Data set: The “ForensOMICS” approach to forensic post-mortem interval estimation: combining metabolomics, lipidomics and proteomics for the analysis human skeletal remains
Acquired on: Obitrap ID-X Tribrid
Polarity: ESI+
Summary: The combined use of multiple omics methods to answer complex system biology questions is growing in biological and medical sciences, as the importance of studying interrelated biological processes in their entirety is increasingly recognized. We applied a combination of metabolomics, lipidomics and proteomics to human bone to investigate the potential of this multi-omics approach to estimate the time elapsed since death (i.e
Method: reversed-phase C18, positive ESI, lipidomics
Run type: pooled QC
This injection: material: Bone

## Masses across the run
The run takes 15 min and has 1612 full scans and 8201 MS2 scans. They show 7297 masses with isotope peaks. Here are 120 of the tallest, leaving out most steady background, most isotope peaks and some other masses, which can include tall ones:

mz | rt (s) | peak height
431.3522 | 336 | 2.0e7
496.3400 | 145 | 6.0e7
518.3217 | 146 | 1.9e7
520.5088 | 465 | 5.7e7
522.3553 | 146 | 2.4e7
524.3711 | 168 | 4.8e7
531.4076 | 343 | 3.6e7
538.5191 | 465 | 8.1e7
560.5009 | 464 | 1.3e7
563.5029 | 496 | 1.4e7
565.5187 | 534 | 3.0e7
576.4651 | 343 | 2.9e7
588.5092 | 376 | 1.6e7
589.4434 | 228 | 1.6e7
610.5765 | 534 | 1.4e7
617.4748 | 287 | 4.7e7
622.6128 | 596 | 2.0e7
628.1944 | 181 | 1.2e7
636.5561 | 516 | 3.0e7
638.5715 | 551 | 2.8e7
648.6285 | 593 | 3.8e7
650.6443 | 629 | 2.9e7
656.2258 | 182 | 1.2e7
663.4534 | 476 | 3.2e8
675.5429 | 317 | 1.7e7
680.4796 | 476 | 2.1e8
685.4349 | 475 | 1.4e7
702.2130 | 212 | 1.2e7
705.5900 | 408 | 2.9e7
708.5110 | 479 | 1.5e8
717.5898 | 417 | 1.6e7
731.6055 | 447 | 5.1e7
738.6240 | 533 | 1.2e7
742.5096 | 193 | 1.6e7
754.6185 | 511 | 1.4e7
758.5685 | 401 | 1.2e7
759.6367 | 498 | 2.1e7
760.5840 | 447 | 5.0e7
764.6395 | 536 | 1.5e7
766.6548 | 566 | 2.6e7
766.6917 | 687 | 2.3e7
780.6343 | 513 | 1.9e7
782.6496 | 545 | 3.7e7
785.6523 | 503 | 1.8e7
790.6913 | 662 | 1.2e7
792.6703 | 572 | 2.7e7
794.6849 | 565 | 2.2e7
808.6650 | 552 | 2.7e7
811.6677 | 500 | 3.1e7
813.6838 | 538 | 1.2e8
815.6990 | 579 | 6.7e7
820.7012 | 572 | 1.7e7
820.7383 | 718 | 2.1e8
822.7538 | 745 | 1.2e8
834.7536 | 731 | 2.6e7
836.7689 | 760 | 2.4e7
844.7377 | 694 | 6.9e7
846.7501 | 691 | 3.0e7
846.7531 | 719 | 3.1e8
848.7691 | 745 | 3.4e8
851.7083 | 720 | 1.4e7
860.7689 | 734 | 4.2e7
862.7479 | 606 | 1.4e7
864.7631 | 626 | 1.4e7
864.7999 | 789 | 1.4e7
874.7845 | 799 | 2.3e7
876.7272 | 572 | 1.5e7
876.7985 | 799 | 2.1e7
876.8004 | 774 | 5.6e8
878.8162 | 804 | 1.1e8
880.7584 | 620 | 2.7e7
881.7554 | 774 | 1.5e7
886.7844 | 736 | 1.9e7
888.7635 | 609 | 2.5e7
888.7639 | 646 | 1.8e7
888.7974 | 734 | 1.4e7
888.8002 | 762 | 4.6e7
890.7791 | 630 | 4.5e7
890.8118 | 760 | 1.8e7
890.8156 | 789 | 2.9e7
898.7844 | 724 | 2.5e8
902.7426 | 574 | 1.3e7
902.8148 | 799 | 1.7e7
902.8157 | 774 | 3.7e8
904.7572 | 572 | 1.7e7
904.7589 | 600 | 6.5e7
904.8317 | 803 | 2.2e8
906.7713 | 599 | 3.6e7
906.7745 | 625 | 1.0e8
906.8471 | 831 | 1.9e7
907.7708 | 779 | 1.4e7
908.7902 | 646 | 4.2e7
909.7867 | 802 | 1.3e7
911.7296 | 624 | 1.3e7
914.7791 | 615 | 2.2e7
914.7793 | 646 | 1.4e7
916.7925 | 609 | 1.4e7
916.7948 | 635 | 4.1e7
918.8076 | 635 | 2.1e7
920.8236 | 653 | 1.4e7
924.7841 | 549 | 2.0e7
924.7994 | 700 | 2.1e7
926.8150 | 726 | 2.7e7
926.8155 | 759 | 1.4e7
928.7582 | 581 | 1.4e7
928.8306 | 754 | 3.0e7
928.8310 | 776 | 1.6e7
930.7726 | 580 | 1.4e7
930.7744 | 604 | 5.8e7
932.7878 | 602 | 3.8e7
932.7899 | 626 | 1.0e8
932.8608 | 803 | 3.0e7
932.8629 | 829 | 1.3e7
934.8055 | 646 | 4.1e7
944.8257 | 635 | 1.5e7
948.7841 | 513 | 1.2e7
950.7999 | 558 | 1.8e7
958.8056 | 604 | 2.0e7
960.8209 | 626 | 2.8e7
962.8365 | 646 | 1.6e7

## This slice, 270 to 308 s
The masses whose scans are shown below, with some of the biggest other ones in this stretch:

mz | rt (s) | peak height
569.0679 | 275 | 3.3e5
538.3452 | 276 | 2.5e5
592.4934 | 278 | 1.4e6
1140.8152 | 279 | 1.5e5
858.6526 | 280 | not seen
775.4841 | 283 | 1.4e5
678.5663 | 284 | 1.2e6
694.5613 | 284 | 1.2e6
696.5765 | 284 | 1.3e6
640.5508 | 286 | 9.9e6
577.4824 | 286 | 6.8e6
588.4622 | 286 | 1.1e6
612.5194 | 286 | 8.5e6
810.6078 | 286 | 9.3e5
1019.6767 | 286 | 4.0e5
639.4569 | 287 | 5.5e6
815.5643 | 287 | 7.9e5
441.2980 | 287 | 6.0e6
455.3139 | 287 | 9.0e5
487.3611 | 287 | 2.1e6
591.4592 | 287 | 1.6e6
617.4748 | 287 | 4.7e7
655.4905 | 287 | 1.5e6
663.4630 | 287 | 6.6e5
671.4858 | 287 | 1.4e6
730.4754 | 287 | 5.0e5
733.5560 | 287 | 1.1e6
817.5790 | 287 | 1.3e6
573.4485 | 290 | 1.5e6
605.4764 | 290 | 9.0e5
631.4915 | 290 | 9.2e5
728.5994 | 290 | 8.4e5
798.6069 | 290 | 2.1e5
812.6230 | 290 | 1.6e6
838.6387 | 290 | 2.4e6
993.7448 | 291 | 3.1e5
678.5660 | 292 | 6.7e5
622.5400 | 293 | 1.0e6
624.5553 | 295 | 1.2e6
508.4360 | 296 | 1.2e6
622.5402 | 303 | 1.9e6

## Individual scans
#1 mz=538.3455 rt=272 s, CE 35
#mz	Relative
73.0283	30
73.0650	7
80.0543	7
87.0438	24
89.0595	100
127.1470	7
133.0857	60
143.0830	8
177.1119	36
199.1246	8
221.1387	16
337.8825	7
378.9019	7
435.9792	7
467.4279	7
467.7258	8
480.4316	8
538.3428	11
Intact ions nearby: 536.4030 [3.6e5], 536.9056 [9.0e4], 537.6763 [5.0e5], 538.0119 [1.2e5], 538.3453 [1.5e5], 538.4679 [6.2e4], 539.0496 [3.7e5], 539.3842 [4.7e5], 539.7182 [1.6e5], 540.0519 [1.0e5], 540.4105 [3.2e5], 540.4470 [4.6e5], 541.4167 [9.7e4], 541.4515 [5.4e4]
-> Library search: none. No confident formula. Fragments with one fitting formula: 89.0595 C4H9O2+, 87.0438 C4H7O2+, 73.0650 C4H9O+, 73.0283 C3H5O2+. Possible markers: 89.0595 (polyethylene glycol unit). The spectrum may be mixed.

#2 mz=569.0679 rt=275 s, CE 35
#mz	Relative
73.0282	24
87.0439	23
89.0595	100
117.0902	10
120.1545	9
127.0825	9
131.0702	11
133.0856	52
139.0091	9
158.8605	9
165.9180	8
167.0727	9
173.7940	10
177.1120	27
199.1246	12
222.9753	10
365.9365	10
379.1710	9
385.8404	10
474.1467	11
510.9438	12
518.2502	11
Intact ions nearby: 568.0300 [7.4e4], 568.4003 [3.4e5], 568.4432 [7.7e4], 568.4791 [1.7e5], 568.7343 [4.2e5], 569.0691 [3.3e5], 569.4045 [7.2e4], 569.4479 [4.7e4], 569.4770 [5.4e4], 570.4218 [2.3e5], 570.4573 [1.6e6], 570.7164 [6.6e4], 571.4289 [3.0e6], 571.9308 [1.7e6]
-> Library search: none. No confident formula. Fragments with one fitting formula: 131.0702 C6H11O3+, 89.0595 C4H9O2+, 87.0439 C4H7O2+, 73.0282 C3H5O2+. Possible markers: 89.0595 (polyethylene glycol unit). The spectrum may be mixed.

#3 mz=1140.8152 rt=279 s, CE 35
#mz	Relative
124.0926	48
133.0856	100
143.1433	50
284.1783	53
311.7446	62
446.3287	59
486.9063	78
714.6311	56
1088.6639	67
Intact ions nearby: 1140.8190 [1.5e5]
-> Ion formula probably C56H118NO21+. This scan alone may not settle the call.

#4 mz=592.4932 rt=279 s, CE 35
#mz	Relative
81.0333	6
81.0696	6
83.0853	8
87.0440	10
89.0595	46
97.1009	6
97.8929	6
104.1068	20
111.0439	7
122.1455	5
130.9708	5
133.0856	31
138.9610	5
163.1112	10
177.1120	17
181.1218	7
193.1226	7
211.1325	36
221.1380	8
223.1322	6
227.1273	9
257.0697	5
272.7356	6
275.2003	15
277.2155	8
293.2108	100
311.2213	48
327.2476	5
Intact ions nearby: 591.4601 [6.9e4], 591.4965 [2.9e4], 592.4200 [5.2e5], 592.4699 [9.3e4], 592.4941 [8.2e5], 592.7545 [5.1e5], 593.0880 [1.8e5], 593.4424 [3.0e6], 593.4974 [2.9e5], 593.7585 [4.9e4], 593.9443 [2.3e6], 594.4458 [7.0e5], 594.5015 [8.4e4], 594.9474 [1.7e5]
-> Ion formula probably C36H66NO5+. The spectrum may be mixed.
Peaks: 311.2213 = C18H31O4+ | 293.2108 = C18H29O3+ | 277.2155 = C18H29O2+ | 275.2003 = C18H27O2+ | 227.1273 = C12H19O4+ | 223.1322 = C13H19O3+ | 211.1325 = C12H19O3+ | 193.1226 = C12H17O2+ | 181.1218 = C11H17O2+ | 163.1112 = C11H15O+ | 111.0439 = C6H7O2+ | 97.1009 = C7H13+ | 87.0440 = C4H7O2+ | 83.0853 = C6H11+ | 81.0696 = C6H9+ | 81.0333 = C5H5O+

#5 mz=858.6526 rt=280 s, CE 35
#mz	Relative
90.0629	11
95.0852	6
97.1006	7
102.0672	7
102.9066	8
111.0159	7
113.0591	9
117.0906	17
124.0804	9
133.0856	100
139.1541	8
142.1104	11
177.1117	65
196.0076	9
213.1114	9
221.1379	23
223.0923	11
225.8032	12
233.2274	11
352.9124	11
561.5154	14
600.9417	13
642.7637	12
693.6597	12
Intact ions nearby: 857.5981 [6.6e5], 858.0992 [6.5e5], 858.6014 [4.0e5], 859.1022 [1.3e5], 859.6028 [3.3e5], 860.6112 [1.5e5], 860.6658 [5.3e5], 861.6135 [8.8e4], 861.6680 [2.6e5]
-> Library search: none. No confident formula. Fragments with one fitting formula: 117.0906 C6H13O2+, 97.1006 C7H13+, 95.0852 C7H11+.

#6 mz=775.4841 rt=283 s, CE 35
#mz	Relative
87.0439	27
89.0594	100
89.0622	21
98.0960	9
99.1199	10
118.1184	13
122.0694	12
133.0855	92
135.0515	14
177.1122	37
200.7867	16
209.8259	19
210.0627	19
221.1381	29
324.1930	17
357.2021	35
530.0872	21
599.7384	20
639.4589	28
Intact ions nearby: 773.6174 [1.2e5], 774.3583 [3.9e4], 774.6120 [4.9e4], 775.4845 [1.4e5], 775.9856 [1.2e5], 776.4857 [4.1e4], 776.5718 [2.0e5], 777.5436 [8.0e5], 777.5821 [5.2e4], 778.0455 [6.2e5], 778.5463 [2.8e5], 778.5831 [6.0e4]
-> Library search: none. No confident formula. Fragments with one fitting formula: 98.0960 C6H12N+, 89.0594 C4H9O2+, 87.0439 C4H7O2+. Possible markers: 89.0594 (polyethylene glycol unit).

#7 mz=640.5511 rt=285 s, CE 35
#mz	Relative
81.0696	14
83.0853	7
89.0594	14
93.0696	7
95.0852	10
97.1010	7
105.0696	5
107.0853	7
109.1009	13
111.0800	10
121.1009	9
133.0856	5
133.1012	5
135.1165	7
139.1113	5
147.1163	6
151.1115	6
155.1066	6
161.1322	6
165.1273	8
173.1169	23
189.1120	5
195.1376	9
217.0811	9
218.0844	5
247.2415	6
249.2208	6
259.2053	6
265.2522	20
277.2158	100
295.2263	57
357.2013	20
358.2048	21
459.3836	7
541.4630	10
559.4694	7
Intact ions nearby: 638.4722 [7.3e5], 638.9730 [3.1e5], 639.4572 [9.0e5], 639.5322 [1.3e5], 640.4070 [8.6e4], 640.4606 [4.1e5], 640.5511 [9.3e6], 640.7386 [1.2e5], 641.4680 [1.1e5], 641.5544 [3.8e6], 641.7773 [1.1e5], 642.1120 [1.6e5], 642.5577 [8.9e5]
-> Ion formula probably C38H74NO6+.
Peaks: 559.4694 = C36H63O4+ | 295.2263 = C18H31O3+ | 277.2158 = C18H29O2+ | 265.2522 = C18H33O+ | 259.2053 = C18H27O+ | 249.2208 = C17H29O+ | 247.2415 = C18H31+ | 195.1376 = C12H19O2+ | 189.1120 = C9H17O4+ | 173.1169 = C9H17O3+ | 165.1273 = C11H17O+ | 161.1322 = C12H17+ | 155.1066 = C9H15O2+ | 151.1115 = C10H15O+ | 147.1163 = C11H15+ | 139.1113 = C9H15O+ | 135.1165 = C10H15+ | 121.1009 = C9H13+ | 111.0800 = C7H11O+ | 109.1009 = C8H13+ | 107.0853 = C8H11+ | 105.0696 = C8H9+ | 97.1010 = C7H13+ | 95.0852 = C7H11+ | 93.0696 = C7H9+ | 83.0853 = C6H11+ | 81.0696 = C6H9+

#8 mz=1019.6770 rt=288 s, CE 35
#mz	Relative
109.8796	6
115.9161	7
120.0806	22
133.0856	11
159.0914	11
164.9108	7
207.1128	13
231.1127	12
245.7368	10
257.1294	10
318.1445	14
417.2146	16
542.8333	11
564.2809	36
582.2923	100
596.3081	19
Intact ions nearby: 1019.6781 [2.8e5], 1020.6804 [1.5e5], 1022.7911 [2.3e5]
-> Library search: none. No confident formula. Fragments with one fitting formula: 159.0914 C10H11N2+, 120.0806 C8H10N+. Possible markers: 120.0806 (phenylalanine immonium).

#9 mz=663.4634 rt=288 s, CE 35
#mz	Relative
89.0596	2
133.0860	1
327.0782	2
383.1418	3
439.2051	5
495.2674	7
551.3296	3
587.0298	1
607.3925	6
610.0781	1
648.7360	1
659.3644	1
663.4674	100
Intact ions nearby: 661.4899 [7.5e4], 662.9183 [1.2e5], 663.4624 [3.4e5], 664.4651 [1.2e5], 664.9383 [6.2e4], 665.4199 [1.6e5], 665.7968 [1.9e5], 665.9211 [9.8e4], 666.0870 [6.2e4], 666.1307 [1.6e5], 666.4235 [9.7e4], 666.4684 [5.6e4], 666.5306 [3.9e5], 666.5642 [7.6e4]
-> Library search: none. No confident formula. Fragments with one fitting formula: 89.0596 C4H9O2+. Possible markers: 89.0596 (polyethylene glycol unit).

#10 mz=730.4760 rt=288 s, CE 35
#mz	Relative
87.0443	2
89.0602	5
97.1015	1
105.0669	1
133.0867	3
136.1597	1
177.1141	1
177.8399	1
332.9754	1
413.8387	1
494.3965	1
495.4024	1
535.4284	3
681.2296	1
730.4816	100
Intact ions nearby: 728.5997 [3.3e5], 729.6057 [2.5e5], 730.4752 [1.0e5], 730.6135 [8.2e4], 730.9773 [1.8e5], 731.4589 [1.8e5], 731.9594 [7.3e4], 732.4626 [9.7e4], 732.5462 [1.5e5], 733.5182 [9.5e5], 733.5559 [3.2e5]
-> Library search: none. No confident formula. Fragments with one fitting formula: 97.1015 C7H13+, 87.0443 C4H7O2+. The spectrum may be mixed.

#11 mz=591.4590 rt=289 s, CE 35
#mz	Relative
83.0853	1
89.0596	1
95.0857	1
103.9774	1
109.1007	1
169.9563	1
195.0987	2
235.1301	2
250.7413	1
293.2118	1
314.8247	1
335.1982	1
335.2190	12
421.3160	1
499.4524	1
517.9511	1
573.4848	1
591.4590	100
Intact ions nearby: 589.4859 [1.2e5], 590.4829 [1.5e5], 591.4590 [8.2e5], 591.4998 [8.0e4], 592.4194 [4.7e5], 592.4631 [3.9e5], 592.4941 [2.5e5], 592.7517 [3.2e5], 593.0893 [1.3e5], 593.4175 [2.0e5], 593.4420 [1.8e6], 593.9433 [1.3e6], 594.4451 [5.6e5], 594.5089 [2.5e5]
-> Ion formula probably C34H64NaO6+.
Peaks: 591.4590 = C34H64NaO6+ precursor | 335.2190 = C18H32NaO4+ | 235.1301 = C12H20NaO3+ | 195.0987 = C9H16NaO3+ | 109.1007 = C8H13+ | 95.0857 = C7H11+ | 83.0853 = C6H11+

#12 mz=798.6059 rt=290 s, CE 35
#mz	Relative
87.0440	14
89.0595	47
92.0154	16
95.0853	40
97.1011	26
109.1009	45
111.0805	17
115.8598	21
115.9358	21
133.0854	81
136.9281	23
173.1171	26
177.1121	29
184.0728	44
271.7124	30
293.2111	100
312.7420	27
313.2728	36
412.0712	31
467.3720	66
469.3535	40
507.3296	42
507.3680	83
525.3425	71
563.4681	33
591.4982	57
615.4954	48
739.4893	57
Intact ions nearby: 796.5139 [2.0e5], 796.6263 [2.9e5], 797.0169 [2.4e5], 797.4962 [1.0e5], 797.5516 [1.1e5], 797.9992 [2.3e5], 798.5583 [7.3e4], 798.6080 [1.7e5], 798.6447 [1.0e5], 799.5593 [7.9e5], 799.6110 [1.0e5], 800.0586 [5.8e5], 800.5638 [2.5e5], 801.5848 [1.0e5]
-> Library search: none. No confident formula. Fragments with one fitting formula: 173.1171 C9H17O3+, 111.0805 C7H11O+, 109.1009 C8H13+, 97.1011 C7H13+, 95.0853 C7H11+, 89.0595 C4H9O2+, 87.0440 C4H7O2+. Possible markers: 89.0595 (polyethylene glycol unit). The spectrum may be mixed.

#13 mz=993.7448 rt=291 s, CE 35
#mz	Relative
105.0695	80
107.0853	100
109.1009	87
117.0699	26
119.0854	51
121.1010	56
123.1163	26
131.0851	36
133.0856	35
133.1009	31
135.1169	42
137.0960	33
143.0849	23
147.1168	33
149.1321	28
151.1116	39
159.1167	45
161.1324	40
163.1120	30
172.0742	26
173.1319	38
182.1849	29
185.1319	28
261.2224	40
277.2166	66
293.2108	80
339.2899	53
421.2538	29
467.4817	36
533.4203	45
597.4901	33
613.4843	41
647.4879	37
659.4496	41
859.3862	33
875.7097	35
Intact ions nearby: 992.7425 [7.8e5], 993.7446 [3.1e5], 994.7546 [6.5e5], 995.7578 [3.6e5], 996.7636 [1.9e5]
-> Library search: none. No confident formula. Fragments with one fitting formula: 173.1319 C13H17+, 163.1120 C11H15O+, 161.1324 C12H17+, 159.1167 C12H15+, 151.1116 C10H15O+, 149.1321 C11H17+, 147.1168 C11H15+, 143.0849 C11H11+, 137.0960 C9H13O+, 135.1169 C10H15+, 131.0851 C10H11+, 123.1163 C9H15+, 121.1010 C9H13+, 119.0854 C9H11+, 117.0699 C9H9+, 109.1009 C8H13+, 107.0853 C8H11+, 105.0695 C8H9+.

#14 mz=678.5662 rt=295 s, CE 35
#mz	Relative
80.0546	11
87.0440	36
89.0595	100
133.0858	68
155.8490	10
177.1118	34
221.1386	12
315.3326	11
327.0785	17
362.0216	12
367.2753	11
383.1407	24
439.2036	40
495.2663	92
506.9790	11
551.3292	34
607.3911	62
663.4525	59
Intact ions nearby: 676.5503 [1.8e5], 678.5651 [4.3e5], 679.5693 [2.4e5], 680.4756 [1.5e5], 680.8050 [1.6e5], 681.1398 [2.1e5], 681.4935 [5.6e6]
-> Composition C41H76NO6+; not identified further. This scan alone may not settle the call. Some main peaks are unassigned, so the spectrum may be mixed.

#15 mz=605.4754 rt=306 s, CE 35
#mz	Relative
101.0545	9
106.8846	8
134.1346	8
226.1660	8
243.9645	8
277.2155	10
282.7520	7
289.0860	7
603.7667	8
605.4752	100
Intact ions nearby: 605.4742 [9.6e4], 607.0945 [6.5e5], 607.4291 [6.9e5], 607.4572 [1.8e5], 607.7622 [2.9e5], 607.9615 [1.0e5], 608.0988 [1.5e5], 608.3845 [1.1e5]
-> Ion formula probably C37H65O6+. This scan alone may not settle the call.

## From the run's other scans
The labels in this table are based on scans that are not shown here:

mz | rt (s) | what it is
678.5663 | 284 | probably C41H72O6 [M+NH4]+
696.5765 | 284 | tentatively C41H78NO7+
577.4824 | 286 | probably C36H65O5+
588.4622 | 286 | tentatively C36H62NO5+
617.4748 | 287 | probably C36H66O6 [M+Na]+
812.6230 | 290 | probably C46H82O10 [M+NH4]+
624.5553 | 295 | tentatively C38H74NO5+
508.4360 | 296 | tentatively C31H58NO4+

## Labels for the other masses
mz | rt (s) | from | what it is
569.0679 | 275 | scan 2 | unlabelled
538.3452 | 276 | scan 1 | unlabelled
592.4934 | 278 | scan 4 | tentatively C36H66NO5+ (the spectrum may be mixed)
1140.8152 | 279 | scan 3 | tentatively C56H118NO21+
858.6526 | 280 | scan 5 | unlabelled
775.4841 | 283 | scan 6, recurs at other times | unlabelled (perhaps background, or a peak's tail)
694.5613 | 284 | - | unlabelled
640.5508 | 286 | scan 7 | tentatively C38H74NO6+
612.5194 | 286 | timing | probably [M+NH4]+ of the molecule that gives 617.4748 (C36H66O6)
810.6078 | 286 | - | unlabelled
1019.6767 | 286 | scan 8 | unlabelled
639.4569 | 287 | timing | probably [M+2Na-H]+ of the molecule that gives 617.4748 (C36H66O6)
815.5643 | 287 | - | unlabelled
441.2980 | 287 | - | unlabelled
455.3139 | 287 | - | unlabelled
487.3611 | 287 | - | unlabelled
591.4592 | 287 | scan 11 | tentatively C34H64NaO6+
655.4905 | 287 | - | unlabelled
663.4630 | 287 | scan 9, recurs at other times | unlabelled (perhaps background, or a peak's tail)
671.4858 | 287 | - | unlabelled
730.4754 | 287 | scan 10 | unlabelled
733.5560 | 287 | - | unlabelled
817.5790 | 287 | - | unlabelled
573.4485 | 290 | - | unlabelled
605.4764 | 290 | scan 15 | tentatively C37H65O6+
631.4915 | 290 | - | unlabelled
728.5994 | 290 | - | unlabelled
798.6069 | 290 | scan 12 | unlabelled
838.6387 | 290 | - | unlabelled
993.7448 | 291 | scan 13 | unlabelled
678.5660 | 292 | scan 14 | probably C41H76NO6+ (the spectrum may be mixed)
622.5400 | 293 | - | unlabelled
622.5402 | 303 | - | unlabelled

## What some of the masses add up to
- At 287 s, 3 masses probably come from one molecule, C36H66O6: 617.4748 [M+Na]+, 612.5194 [M+NH4]+ and 639.4569 [M+2Na-H]+.